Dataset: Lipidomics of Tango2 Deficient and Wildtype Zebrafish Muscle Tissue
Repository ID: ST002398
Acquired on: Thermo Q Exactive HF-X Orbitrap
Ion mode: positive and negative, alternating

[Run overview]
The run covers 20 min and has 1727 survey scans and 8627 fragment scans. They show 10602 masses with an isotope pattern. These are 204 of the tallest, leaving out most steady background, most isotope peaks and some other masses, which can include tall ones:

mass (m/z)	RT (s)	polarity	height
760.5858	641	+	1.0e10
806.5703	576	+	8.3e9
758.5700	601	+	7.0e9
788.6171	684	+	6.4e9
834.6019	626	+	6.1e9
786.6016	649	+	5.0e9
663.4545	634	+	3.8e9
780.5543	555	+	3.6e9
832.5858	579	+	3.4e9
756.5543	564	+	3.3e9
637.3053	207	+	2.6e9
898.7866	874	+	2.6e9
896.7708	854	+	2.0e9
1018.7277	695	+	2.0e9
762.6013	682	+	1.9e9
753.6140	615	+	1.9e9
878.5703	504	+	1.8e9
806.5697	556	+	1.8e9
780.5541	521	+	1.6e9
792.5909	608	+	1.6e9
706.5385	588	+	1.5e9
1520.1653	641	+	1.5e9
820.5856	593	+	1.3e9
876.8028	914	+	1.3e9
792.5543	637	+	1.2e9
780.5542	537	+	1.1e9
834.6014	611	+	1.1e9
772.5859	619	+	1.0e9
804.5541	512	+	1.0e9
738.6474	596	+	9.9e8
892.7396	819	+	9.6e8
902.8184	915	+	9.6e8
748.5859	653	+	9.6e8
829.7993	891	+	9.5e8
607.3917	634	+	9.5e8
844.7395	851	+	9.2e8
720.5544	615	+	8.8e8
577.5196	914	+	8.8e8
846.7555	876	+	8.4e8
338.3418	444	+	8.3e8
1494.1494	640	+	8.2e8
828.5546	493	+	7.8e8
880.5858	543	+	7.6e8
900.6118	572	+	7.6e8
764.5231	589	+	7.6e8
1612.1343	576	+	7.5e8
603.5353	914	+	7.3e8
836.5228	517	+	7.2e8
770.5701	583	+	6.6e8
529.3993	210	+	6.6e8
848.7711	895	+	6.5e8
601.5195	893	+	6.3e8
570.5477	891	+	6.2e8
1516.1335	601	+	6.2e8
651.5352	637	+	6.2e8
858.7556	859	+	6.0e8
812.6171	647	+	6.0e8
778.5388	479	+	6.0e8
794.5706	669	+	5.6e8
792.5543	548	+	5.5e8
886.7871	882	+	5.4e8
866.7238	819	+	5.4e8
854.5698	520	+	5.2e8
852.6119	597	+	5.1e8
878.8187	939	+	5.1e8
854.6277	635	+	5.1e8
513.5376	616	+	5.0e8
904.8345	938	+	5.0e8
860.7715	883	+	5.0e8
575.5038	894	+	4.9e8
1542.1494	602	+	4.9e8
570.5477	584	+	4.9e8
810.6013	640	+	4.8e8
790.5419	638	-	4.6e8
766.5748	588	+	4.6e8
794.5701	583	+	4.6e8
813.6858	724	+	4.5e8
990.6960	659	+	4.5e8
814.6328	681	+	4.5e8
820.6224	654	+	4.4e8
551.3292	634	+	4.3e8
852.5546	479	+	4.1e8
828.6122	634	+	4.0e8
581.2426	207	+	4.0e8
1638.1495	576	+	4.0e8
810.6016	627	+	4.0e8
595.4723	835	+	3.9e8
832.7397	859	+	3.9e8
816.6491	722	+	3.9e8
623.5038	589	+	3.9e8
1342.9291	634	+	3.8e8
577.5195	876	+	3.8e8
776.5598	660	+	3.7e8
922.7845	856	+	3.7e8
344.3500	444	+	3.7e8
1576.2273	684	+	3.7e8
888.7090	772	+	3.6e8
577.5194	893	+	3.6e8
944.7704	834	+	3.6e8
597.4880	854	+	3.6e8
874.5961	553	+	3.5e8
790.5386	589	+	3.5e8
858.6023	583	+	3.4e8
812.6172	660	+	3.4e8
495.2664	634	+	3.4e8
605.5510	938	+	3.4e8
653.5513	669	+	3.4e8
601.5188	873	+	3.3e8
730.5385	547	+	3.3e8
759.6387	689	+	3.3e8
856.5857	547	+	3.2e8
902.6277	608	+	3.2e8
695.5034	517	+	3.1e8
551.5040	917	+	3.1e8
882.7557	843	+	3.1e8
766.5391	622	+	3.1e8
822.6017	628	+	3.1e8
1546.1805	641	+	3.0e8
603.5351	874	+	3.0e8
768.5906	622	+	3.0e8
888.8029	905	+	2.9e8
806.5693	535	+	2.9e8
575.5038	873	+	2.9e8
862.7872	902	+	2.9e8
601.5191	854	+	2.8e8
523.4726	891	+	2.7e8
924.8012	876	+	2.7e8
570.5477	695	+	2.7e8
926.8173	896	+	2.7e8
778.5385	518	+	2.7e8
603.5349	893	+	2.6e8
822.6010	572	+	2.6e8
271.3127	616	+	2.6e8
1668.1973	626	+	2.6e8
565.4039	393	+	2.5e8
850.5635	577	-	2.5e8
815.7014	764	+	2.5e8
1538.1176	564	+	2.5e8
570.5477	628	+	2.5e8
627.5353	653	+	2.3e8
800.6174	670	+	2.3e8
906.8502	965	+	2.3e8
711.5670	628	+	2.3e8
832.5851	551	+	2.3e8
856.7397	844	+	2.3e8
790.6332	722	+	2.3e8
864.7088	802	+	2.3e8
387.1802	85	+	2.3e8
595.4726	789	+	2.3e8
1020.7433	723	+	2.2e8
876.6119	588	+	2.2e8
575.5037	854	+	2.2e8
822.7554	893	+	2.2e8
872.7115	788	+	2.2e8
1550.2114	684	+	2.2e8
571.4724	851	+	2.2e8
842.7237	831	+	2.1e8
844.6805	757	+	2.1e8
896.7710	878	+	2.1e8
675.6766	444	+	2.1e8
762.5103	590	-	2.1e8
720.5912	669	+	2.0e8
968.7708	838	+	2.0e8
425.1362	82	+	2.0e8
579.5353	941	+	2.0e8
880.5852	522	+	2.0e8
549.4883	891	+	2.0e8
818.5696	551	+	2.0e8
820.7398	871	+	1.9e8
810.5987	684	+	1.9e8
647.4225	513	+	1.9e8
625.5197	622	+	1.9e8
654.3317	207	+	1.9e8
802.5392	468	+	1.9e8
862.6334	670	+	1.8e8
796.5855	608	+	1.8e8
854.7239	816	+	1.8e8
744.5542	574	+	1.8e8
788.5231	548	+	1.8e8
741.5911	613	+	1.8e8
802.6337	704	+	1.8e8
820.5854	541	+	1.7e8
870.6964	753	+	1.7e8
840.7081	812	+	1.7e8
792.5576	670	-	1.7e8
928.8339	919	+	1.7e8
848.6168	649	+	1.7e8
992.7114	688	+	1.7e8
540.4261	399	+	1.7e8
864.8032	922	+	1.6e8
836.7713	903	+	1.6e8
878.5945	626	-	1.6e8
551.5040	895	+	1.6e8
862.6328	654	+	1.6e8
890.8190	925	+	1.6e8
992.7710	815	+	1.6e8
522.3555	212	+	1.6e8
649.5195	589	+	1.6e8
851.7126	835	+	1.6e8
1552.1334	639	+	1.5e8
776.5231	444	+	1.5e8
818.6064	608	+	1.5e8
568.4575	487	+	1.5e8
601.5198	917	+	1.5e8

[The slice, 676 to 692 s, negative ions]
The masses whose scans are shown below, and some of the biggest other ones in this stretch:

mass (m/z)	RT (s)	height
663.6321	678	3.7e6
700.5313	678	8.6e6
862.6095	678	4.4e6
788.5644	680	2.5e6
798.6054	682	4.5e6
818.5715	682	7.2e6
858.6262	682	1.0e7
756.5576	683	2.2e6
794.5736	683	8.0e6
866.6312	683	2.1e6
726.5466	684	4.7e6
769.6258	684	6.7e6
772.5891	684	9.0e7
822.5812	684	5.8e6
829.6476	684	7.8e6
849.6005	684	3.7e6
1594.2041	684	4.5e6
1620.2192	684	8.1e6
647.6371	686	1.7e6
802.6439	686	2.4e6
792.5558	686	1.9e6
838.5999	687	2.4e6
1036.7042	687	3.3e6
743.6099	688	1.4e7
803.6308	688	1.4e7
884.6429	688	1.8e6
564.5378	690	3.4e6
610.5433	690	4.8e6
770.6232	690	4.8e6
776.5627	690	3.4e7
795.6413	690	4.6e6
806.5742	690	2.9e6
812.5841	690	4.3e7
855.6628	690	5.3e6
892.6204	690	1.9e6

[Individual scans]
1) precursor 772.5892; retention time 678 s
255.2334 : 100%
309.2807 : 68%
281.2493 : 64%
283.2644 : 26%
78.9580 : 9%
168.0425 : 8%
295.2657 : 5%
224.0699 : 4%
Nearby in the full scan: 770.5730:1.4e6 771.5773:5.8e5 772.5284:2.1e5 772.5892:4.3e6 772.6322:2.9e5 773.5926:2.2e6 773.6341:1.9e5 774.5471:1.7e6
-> Assigned product ions: 309.2807 C20H37O2-, 295.2657 C19H35O2-, 283.2644 C18H35O2-, 281.2493 C18H33O2-, 255.2334 C16H31O2-, 224.0699 C7H15NO5P-. Ion C43H83NO8P-, likely [M-H]- of C43H84NO8P; structure open. Class: Glycerophospholipids.

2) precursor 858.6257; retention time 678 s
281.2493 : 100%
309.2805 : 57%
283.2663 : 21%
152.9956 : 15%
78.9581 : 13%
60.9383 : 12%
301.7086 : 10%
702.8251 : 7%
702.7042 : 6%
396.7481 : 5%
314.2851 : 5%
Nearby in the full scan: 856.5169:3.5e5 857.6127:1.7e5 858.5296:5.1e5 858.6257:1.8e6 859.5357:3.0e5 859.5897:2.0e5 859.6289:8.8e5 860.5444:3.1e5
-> Fragments: 309.2805 C20H37O2-, 281.2493 C18H33O2-. Ion C47H89NO10P-, likely [M+HCOO]- of C46H88NO8P; structure open. Class: Glycerophospholipids.

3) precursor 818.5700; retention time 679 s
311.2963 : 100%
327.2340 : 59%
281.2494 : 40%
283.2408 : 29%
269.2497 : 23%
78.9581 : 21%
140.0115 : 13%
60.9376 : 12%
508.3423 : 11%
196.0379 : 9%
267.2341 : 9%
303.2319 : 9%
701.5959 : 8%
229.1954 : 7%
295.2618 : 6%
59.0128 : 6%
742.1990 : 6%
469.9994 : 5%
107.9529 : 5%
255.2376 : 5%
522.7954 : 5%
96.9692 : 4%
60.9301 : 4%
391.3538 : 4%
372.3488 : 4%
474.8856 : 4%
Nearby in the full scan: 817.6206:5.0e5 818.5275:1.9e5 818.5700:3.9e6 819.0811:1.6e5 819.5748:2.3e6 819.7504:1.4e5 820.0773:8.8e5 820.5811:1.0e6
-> Likely the lipid PE 40:3 (C45H84NO8P, [M+Na-2H]-). Another ion of the same compound would help confirm this.

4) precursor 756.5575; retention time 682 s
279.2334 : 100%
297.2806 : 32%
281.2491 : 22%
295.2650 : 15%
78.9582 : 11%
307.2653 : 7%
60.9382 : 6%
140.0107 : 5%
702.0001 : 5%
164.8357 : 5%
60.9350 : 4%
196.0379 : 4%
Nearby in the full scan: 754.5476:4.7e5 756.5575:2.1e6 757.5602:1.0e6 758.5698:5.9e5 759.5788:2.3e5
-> Fragment formulas: 307.2653 C20H35O2-, 297.2806 C19H37O2-, 295.2650 C19H35O2-, 281.2491 C18H33O2-, 279.2334 C18H31O2-, 196.0379 C5H11NO5P-. Fragments are those of a phosphatidylethanolamine. Mass fits PE 37:2, C42H80NO8P, as [M-H]-.

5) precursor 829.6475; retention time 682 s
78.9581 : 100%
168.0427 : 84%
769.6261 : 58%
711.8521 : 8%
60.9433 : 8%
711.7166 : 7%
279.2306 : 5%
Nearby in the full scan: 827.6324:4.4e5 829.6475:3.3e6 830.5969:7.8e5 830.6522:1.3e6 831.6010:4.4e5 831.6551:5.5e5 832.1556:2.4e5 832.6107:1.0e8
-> Assigned ions: 769.6261 C44H86N2O6P-, 279.2306 C13H31N2O4-. [M+HCOO]- of SM 40:2;O2, C45H89N2O6P (rule-based lipid annotation). Sum composition; the individual chains are not resolved.

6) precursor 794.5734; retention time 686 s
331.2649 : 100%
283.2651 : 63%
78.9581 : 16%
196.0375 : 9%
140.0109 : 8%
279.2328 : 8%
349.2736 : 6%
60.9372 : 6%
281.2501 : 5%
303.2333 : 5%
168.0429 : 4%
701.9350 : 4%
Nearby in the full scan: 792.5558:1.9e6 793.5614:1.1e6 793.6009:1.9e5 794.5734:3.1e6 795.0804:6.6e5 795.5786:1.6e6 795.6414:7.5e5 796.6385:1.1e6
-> Comes out with scan 1, and the two masses fit one molecule, C43H84NO8P, as [M-H]- there and [M+Na-2H]- here. Likely the lipid PE 38:1 (C43H84NO8P, [M+Na-2H]-). Another ion of the same compound would help confirm this.

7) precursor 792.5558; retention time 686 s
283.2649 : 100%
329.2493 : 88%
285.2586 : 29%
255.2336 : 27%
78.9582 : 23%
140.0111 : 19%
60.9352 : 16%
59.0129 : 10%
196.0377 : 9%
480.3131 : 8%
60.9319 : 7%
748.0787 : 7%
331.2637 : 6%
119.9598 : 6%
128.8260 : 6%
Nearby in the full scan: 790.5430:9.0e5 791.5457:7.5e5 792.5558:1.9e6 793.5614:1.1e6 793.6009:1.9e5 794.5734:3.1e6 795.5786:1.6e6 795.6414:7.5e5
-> Assigned product ions: 329.2493 C22H33O2-, 283.2649 C18H35O2-. Level 3: PE 18:0_22:5 | C45H80NO8P | [M-H]-. Double-bond positions are not determined.

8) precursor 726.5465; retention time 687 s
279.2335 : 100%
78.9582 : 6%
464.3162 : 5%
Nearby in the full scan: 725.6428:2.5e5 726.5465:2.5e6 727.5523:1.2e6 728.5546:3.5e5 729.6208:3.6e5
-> Fragments: 464.3162 C23H47NO6P-, 279.2335 C18H31O2-. Ion C41H77NO7P-, likely [M-H]- of C41H78NO7P; structure open. Class: Glycerophospholipids.

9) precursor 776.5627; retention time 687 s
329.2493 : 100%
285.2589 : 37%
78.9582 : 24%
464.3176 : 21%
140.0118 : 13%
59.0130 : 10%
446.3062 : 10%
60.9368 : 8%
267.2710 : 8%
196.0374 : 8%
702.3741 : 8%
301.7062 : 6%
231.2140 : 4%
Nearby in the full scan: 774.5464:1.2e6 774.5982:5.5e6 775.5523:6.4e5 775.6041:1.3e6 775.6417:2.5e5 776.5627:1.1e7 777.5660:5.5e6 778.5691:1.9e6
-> Assigned product ions: 464.3176 C23H47NO6P-, 329.2493 C22H33O2-, 285.2589 C21H33-, 140.0118 C2H7NO4P-. Ion C45H79NO7P-, likely [M-H]- of C45H80NO7P; structure open. Class: Glycerophospholipids.

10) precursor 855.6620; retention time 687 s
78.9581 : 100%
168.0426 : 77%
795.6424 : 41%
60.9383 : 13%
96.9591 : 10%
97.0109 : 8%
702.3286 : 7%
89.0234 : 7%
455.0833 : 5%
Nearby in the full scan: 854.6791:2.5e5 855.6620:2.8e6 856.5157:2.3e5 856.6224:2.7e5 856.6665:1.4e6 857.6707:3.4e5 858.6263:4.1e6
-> SM 42:3;O2, C47H91N2O6P, [M+HCOO]-; sphingomyelin by its class-specific fragments.

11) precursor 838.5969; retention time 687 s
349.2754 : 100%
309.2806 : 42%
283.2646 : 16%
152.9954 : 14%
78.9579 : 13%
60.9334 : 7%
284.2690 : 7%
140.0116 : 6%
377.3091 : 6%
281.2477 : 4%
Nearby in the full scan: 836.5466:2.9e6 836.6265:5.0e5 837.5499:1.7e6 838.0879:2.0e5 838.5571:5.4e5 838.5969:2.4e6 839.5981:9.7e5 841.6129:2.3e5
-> Ion formula C45H86NNaO9P-; adduct and structure open. Another ion of the same compound would help confirm this.

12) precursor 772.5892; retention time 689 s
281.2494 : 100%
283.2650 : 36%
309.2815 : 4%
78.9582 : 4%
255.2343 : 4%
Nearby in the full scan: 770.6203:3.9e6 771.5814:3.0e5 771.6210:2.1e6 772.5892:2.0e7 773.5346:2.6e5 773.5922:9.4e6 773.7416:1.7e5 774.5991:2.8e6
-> Elutes with scan 6, and the two masses fit one molecule, C43H84NO8P, as [M+Na-2H]- there and [M-H]- here. The ion is then C43H83NO8P-.
Ranked candidates for C43H84NO8P [M-H]-: PE-NMe2(18:1(11Z)/18:0), CCCCCCC=CCCCCCCCCCC(=O)OCC(COP(=O)(O)OCCN(C)C)OC(=O)CCCCCCCCCCCCCCCCC: 0.07 | CCCCCCCCC=CCCCCCCCC(=O)OC(COC(=O)CCCCCCCCCCCCCCCCC)COP(=O)([O-])OC[N+](C)(C)C: 0.04 | not listed: 0.89

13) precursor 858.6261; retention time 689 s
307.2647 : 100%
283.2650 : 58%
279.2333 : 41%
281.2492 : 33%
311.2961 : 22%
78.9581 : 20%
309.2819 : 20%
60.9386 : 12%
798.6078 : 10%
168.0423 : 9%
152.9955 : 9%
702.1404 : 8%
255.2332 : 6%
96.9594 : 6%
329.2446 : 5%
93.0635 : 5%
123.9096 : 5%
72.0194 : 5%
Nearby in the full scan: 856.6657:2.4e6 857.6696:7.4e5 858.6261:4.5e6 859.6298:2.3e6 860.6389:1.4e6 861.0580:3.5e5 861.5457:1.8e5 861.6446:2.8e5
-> Peaks explained: 307.2647 C20H35O2-, 283.2650 C18H35O2-, 279.2333 C18H31O2-. [M+HCOO]- of PC 38:2, C46H88NO8P (rule-based lipid annotation).

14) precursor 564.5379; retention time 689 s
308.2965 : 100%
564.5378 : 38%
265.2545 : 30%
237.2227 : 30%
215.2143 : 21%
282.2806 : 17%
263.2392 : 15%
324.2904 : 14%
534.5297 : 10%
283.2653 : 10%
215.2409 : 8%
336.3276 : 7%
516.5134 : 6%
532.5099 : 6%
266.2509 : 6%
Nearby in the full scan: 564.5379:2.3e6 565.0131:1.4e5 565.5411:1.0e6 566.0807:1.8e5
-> Assigned ions: 308.2965 C20H38NO-, 265.2545 C18H33O-, 237.2227 C16H29O-. C36H71NO3, seen as [M-H]-: Cer 36:1;O2. (ceramide)

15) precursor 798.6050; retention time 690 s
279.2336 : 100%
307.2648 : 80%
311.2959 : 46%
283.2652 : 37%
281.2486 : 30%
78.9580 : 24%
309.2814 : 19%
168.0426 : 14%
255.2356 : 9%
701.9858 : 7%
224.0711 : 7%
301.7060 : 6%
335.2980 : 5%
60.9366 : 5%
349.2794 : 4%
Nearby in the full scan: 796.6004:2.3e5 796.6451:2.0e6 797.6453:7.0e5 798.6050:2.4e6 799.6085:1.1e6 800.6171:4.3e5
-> Comes out with scan 13, which has this ion among its fragments, so it may be a piece broken off in the ion source. From this scan alone: Peaks explained: 311.2959 C20H39O2-, 307.2648 C20H35O2-, 279.2336 C18H31O2-. Ion C45H85NO8P-, likely [M-H]- of C45H86NO8P; structure open. Class: Glycerophospholipids.
Ranked candidates for C45H86NO8P [M-H]-: CCCCCC=CCC=CCCCCCCCCCC(=O)OC(COC(=O)CCCCCCCCCCCCCCCCC)COP(=O)(O)OCCN(C)C: 0.18 | CCCCCC=CCC=CCCCCCCCCCC(=O)OCC(COP(=O)(O)OCCN(C)C)OC(=O)CCCCCCCCCCCCCCCCC: 0.11 | not listed: 0.71

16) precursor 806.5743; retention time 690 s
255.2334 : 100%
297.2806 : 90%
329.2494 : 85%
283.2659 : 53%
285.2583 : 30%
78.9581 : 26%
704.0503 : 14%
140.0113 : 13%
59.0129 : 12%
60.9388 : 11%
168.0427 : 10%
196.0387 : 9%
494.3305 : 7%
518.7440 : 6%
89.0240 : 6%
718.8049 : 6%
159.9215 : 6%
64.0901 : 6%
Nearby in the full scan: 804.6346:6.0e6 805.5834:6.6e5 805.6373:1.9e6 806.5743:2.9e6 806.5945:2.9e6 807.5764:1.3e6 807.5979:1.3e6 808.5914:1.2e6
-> Fragments: 329.2494 C22H33O2-, 297.2806 C19H37O2-, 255.2334 C16H31O2-. The fragments point to phosphatidylethanolamine: PE 19:0_22:5, C46H82NO8P, [M-H]-.

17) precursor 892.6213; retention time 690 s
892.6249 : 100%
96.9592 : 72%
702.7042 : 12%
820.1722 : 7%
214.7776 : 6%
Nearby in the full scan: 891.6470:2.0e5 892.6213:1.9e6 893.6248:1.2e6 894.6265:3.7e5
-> Best ion formula, uncertain: C47H90NO12S-.

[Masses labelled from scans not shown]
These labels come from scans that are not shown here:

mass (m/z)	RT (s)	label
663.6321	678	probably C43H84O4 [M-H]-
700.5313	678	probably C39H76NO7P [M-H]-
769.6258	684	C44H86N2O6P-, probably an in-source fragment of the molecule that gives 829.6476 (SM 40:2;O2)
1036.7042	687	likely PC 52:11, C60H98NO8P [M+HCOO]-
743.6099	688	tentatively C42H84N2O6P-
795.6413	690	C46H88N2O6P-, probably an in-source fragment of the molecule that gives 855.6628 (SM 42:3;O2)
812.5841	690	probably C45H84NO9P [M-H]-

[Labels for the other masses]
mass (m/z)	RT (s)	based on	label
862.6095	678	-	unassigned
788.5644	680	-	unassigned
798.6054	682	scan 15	probably C45H86NO8P [M-H]-
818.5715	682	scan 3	likely PE 40:3, C45H84NO8P [M+Na-2H]-
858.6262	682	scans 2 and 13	PC 38:2, C46H88NO8P [M+HCOO]-
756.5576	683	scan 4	PE 37:2, C42H80NO8P [M-H]-
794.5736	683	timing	probably [M+Na-2H]- of the molecule that gives 772.5891 (C43H84NO8P)
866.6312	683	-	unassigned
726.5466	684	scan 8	probably C41H78NO7P [M-H]-
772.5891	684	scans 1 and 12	probably C43H84NO8P [M-H]-
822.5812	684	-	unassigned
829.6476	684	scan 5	SM 40:2;O2, C45H89N2O6P [M+HCOO]-
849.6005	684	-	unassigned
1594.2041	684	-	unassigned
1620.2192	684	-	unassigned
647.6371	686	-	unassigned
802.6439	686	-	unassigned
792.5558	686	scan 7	PE 18:0_22:5, C45H80NO8P [M-H]-
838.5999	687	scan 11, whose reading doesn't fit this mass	unassigned
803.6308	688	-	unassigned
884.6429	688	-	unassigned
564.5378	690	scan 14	putatively Cer 36:1;O2, C36H71NO3 [M-H]-
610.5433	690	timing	probably [M+HCOO]- of the molecule that gives 564.5378 (putatively Cer 36:1;O2)
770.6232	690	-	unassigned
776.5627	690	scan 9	probably C45H80NO7P [M-H]-
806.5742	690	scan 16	PE 19:0_22:5, C46H82NO8P [M-H]-
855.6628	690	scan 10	SM 42:3;O2, C47H91N2O6P [M+HCOO]-
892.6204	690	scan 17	tentatively C47H90NO12S-

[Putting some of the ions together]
- At 684 s, 2 masses probably come from one molecule, SM 40:2;O2 (C45H89N2O6P): 829.6476 [M+HCOO]- and 769.6258 fragment.
- At 684 s, 2 masses probably come from one molecule, C43H84NO8P: 772.5891 [M-H]- and 794.5736 [M+Na-2H]-.
- At 690 s, 2 masses probably come from one molecule, SM 42:3;O2 (C47H91N2O6P): 855.6628 [M+HCOO]- and 795.6413 fragment.
- At 690 s, 2 masses probably come from one molecule, putatively Cer 36:1;O2 (C36H71NO3): 564.5378 [M-H]- and 610.5433 [M+HCOO]-.